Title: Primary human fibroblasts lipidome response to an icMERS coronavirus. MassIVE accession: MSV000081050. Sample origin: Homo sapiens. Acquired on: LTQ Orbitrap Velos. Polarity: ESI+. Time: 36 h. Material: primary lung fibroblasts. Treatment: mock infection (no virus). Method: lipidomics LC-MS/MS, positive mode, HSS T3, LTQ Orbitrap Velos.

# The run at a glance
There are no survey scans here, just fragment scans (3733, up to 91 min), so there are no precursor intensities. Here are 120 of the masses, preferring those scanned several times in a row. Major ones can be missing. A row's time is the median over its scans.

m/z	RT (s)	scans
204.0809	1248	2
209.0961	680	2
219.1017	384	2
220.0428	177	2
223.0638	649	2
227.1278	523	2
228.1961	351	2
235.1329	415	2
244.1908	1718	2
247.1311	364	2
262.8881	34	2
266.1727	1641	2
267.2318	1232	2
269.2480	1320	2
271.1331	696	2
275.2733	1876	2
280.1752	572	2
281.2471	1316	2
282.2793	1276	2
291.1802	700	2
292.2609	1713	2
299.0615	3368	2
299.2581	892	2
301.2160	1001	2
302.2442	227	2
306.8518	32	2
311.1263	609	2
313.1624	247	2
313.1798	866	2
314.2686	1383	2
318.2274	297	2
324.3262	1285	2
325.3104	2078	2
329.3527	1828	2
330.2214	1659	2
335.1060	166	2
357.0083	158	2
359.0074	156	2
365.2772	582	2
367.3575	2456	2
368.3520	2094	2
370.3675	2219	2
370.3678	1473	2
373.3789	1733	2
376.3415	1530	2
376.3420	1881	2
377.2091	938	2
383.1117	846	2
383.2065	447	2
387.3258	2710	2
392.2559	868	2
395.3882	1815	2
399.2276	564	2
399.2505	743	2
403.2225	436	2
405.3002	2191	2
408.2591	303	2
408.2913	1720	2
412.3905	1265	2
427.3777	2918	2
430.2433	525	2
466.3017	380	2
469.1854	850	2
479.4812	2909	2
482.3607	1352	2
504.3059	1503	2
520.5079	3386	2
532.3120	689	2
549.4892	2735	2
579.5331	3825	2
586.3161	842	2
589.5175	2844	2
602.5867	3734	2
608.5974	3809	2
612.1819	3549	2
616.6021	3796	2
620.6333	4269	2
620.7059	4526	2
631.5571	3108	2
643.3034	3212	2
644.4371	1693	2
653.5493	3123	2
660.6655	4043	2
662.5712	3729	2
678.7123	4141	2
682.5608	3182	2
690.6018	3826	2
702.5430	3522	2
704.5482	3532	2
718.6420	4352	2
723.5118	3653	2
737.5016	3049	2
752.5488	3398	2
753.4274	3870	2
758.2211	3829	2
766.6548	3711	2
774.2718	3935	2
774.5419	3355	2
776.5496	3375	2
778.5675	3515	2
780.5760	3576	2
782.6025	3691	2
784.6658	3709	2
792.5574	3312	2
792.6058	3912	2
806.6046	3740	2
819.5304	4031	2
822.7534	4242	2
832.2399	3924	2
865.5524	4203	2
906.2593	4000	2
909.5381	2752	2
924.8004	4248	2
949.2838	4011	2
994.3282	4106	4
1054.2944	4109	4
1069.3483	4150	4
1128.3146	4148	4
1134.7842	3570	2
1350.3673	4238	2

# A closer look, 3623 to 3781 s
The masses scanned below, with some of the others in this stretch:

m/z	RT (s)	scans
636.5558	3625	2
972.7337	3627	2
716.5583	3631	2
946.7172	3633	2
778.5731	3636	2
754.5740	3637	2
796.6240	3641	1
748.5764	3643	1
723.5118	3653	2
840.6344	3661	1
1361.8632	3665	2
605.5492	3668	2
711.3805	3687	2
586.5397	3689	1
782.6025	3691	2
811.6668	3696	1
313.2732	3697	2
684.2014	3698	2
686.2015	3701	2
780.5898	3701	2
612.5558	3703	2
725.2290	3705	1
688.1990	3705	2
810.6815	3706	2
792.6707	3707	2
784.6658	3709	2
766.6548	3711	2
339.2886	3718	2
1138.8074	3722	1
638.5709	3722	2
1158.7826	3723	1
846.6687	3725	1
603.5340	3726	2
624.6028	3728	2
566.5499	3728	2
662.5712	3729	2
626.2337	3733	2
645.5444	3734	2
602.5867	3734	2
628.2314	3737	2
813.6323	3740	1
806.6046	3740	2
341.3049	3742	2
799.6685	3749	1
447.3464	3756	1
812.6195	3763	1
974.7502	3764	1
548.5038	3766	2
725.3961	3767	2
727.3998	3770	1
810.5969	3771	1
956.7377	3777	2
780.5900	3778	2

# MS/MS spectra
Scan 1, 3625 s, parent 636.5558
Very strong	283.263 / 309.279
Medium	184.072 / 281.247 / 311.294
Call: Likely formula C39H70O5 ([M+NH4]+, ion C39H74NO5+). (p = 0.97). Likely class: Glycerolipids.
Peaks: 311.294: C20H39O2+; 309.279: C20H37O2+; 283.263: C18H35O2+; 281.247: C18H33O2+

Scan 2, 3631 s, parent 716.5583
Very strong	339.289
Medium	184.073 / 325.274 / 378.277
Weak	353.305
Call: Likely formula C40H78NO7P ([M+H]+, ion C40H79NO7P+). (p = 0.97). Likely class: Glycerophospholipids.
Peaks: 378.277: C19H41NO4P+; 353.305: C22H41O3+; 339.289: C21H39O3+; 325.274: C20H37O3+; 184.073: C5H15NO4P+

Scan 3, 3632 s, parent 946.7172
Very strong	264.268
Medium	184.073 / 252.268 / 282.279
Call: Likely formula C52H99NO13 ([M+H]+, ion C52H100NO13+). (p = 0.98). Likely class: Sphingolipids.
Peaks: 282.279: C18H36NO+; 264.268: C18H34N+; 252.268: C17H34N+

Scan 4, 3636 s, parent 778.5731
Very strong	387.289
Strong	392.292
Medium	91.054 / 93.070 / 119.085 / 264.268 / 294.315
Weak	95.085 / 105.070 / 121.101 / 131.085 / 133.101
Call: The ion is C45H81NO7P+. (p = 1.00). Likely class: Glycerophospholipids.
Peaks: 392.292: C20H43NO4P+; 387.289: C25H39O3+; 294.315: C20H40N+; 264.268: C18H34N+; 133.101: C10H13+; 131.085: C10H11+; 121.101: C9H13+; 119.085: C9H11+; 105.070: C8H9+; 95.085: C7H11+; 93.070: C7H9+; 91.054: C7H7+

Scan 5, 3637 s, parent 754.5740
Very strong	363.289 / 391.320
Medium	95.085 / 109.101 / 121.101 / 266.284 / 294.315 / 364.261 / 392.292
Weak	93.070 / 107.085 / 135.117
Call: The ion is C43H81NO7P+. (p = 1.00). Likely class: Glycerophospholipids.
Peaks: 392.292: C20H43NO4P+; 391.320: C25H43O3+; 364.261: C18H39NO4P+; 363.289: C23H39O3+; 294.315: C20H40N+; 266.284: C18H36N+; 135.117: C10H15+; 121.101: C9H13+; 109.101: C8H13+; 107.085: C8H11+; 95.085: C7H11+; 93.070: C7H9+

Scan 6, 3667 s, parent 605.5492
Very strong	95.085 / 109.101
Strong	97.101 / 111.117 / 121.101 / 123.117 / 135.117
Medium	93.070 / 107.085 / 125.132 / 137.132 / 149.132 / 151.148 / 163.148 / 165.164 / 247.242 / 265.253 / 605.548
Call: Likely formula C39H74O5 ([M+H-H2O]+, ion C39H73O4+). (p = 0.94). Likely class: Glycerolipids.
Peaks: 605.548: C39H73O4+ precursor; 265.253: C18H33O+; 247.242: C18H31+; 165.164: C12H21+; 163.148: C12H19+; 151.148: C11H19+; 149.132: C11H17+; 137.132: C10H17+; 135.117: C10H15+; 125.132: C9H17+; 123.117: C9H15+; 121.101: C9H13+; 111.117: C8H15+; 109.101: C8H13+; 107.085: C8H11+; 97.101: C7H13+; 95.085: C7H11+; 93.070: C7H9+

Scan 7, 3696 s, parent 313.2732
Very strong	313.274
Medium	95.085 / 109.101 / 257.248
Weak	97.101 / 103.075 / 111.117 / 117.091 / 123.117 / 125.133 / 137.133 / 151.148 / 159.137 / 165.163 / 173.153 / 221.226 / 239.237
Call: The ion is C19H37O3+. (p = 1.00). Likely class: Glycerolipids.
Peaks: 313.274: C19H37O3+ precursor; 257.248: C16H33O2+ (loss of C3H4O); 239.237: C16H31O+ (loss of C3H6O2); 221.226: C16H29+ (loss of C3H8O3); 173.153: C10H21O2+ (loss of C9H16O); 165.163: C12H21+ (loss of C7H16O3); 159.137: C9H19O2+ (loss of C10H18O); 151.148: C11H19+ (loss of C8H18O3); 137.133: C10H17+ (loss of C9H20O3); 125.133: C9H17+ (loss of C10H20O3); 123.117: C9H15+ (loss of C10H22O3); 117.091: C6H13O2+ (loss of C13H24O); 111.117: C8H15+; 109.101: C8H13+; 103.075: C5H11O2+; 97.101: C7H13+; 95.085: C7H11+

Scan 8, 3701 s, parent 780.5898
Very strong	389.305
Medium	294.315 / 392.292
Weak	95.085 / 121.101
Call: The ion is C45H83NO7P+. (p = 1.00). Likely class: Glycerophospholipids.
Peaks: 392.292: C20H43NO4P+; 389.305: C25H41O3+; 294.315: C20H40N+; 121.101: C9H13+; 95.085: C7H11+

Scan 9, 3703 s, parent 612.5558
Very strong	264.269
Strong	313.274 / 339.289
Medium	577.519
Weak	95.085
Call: The ion is C37H74NO5+. (p = 1.00). Likely class: Glycerolipids.
Peaks: 577.519: C37H69O4+ (loss of H2O + NH3); 339.289: C21H39O3+; 313.274: C19H37O3+; 264.269: C18H34N+; 95.085: C7H11+

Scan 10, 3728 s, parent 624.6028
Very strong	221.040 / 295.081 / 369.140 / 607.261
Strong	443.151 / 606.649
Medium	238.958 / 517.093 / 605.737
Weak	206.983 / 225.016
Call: Reads as siloxane background ion. A better scan would help confirm this. (p = 0.93)

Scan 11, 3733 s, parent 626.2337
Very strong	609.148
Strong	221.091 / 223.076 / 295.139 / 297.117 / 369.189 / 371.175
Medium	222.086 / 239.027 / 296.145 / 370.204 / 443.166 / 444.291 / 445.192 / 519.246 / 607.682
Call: Reads as siloxane background ion. A better scan would help confirm this. (p = 0.93)

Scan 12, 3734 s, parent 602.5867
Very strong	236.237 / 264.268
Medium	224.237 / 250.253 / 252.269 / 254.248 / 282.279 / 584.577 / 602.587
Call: Cer 40:2;O2, C40H77NO3, [M+H-H2O]+; ceramide by its class-specific fragments.
Peaks: 602.587: C40H76NO2+ precursor; 584.577: C40H74NO+ (loss of H2O); 282.279: C18H36NO+; 264.268: C18H34N+; 254.248: C16H32NO+; 252.269: C17H34N+; 250.253: C17H32N+; 236.237: C16H30N+; 224.237: C15H30N+

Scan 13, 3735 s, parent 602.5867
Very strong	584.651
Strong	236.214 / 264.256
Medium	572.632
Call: The ion is C40H76NO2+. A better scan would help confirm this. Much of the strong signal is not assigned to this ion.

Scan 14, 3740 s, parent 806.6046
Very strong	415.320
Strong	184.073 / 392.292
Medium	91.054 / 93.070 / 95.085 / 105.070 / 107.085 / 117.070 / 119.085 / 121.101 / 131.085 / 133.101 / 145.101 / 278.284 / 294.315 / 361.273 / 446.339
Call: The ion is C47H85NO7P+. (p = 0.99). Likely class: Glycerophospholipids.
Peaks: 446.339: C24H49NO4P+; 415.320: C27H43O3+; 392.292: C20H43NO4P+; 361.273: C23H37O3+; 294.315: C20H40N+; 278.284: C19H36N+; 184.073: C5H15NO4P+; 145.101: C11H13+; 133.101: C10H13+; 131.085: C10H11+; 121.101: C9H13+; 119.085: C9H11+; 117.070: C9H9+; 107.085: C8H11+; 105.070: C8H9+; 95.085: C7H11+; 93.070: C7H9+; 91.054: C7H7+

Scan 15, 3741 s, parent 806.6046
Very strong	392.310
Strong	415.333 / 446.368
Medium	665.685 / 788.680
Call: The ion is C47H85NO7P+. A better scan would help confirm this.

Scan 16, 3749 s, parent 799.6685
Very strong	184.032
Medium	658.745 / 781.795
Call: Likely formula C46H91N2O6P ([M+H]+, ion C46H92N2O6P+). (p = 0.80) Likely class: Sphingolipids.

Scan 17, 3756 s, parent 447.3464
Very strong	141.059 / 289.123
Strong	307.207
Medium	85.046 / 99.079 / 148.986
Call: Best ion formula, uncertain: C28H47O4+. A better scan would help confirm this. Much of the strong signal is not assigned to this ion.

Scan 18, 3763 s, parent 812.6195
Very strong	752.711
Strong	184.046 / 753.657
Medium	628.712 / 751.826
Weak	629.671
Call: Best ion formula, uncertain: C46H87NO8P+. A better scan would help confirm this. Much of the strong signal is not assigned to this ion.

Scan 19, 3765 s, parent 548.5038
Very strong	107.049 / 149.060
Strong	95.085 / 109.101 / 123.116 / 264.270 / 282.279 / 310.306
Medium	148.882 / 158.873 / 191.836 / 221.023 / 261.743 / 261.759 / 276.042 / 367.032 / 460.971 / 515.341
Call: ceramide; Cer 18:1;O2/17:2; C35H65NO3; [M+H]+.
Peaks: 282.279: C18H36NO+; 264.270: C18H34N+; 149.060: C9H9O2+; 123.116: C9H15+; 109.101: C8H13+; 107.049: C7H7O+; 95.085: C7H11+

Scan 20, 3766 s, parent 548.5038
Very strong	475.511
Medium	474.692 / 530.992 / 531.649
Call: Reads as inorganic or metal-containing ion. (p = 0.65)

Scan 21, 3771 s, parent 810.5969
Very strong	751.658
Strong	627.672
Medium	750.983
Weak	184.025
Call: The ion is C44H86NNaO8P+. A better scan would help confirm this. Much of the strong signal is not assigned to this ion.

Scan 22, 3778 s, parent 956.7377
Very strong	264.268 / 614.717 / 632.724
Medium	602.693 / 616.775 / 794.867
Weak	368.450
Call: The ion is C54H102NO12+. A better scan would help confirm this.

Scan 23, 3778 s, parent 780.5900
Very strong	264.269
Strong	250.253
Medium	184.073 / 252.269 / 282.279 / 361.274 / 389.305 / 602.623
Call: The ion is C45H83NO7P+. (p = 0.94). Likely class: Glycerophospholipids.
Peaks: 602.623: C41H80NO+ (loss of C4H3O6P); 389.305: C25H41O3+; 361.274: C23H37O3+; 282.279: C18H36NO+; 264.269: C18H34N+; 252.269: C17H34N+; 250.253: C17H32N+; 184.073: C5H15NO4P+

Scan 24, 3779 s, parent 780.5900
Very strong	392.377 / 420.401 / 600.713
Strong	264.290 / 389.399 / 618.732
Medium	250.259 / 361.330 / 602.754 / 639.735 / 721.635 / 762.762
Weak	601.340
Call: Best ion formula, uncertain: C45H83NO7P+. Much of the strong signal is not assigned to this ion.

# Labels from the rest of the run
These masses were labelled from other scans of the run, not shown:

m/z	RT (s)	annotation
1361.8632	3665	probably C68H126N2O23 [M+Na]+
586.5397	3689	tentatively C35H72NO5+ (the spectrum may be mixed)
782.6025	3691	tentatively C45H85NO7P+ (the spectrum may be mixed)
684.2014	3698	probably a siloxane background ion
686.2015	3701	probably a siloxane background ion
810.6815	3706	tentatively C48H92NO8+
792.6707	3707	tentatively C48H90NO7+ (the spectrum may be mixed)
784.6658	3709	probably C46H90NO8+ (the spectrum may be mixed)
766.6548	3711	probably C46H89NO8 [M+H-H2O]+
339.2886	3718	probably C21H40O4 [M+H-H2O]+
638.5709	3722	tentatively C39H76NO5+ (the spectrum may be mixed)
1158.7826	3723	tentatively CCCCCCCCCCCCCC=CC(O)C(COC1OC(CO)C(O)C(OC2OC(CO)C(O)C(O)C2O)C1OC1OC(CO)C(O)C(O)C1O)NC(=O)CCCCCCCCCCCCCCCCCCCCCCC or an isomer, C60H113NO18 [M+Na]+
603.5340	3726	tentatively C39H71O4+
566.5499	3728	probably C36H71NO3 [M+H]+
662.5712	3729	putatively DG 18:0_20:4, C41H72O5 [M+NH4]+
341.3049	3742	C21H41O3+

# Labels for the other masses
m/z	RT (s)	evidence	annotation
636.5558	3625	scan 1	probably C39H70O5 [M+NH4]+
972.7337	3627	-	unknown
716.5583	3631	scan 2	probably C40H78NO7P [M+H]+
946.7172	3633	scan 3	probably C52H99NO13 [M+H]+
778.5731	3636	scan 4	C45H81NO7P+
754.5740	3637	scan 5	C43H81NO7P+
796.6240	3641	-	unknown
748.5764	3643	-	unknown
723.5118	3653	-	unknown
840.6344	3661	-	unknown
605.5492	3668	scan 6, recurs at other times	probably C39H74O5 [M+H-H2O]+ (perhaps background, or a peak's tail)
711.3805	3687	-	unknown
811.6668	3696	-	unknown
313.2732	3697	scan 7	C19H37O3+
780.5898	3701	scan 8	C45H83NO7P+
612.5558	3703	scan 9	C37H74NO5+
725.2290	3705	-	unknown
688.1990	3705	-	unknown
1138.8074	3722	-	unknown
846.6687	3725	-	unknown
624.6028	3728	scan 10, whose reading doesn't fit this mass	unknown
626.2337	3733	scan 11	probably a siloxane background ion
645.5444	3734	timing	probably [M+H]+ of the molecule that gives 662.5712 (putatively DG 18:0_20:4)
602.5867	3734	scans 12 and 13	Cer 40:2;O2, C40H77NO3 [M+H-H2O]+
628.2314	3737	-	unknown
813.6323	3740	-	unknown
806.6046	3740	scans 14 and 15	C47H85NO7P+
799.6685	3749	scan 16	probably C46H91N2O6P [M+H]+
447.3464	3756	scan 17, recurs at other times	tentatively C28H47O4+ (the spectrum may be mixed) (perhaps background, or a peak's tail)
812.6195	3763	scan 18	tentatively C46H87NO8P+ (the spectrum may be mixed)
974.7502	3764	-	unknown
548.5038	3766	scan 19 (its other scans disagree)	Cer 18:1;O2/17:2, C35H65NO3 [M+H]+
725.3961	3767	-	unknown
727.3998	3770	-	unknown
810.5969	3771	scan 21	probably C44H86NNaO8P+ (the spectrum may be mixed)
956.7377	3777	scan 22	probably C54H102NO12+
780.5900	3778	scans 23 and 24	C45H83NO7P+

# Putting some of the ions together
- At 3729 s, 2 masses probably come from one molecule, putatively DG 18:0_20:4 (C41H72O5): 662.5712 [M+NH4]+ and 645.5444 [M+H]+.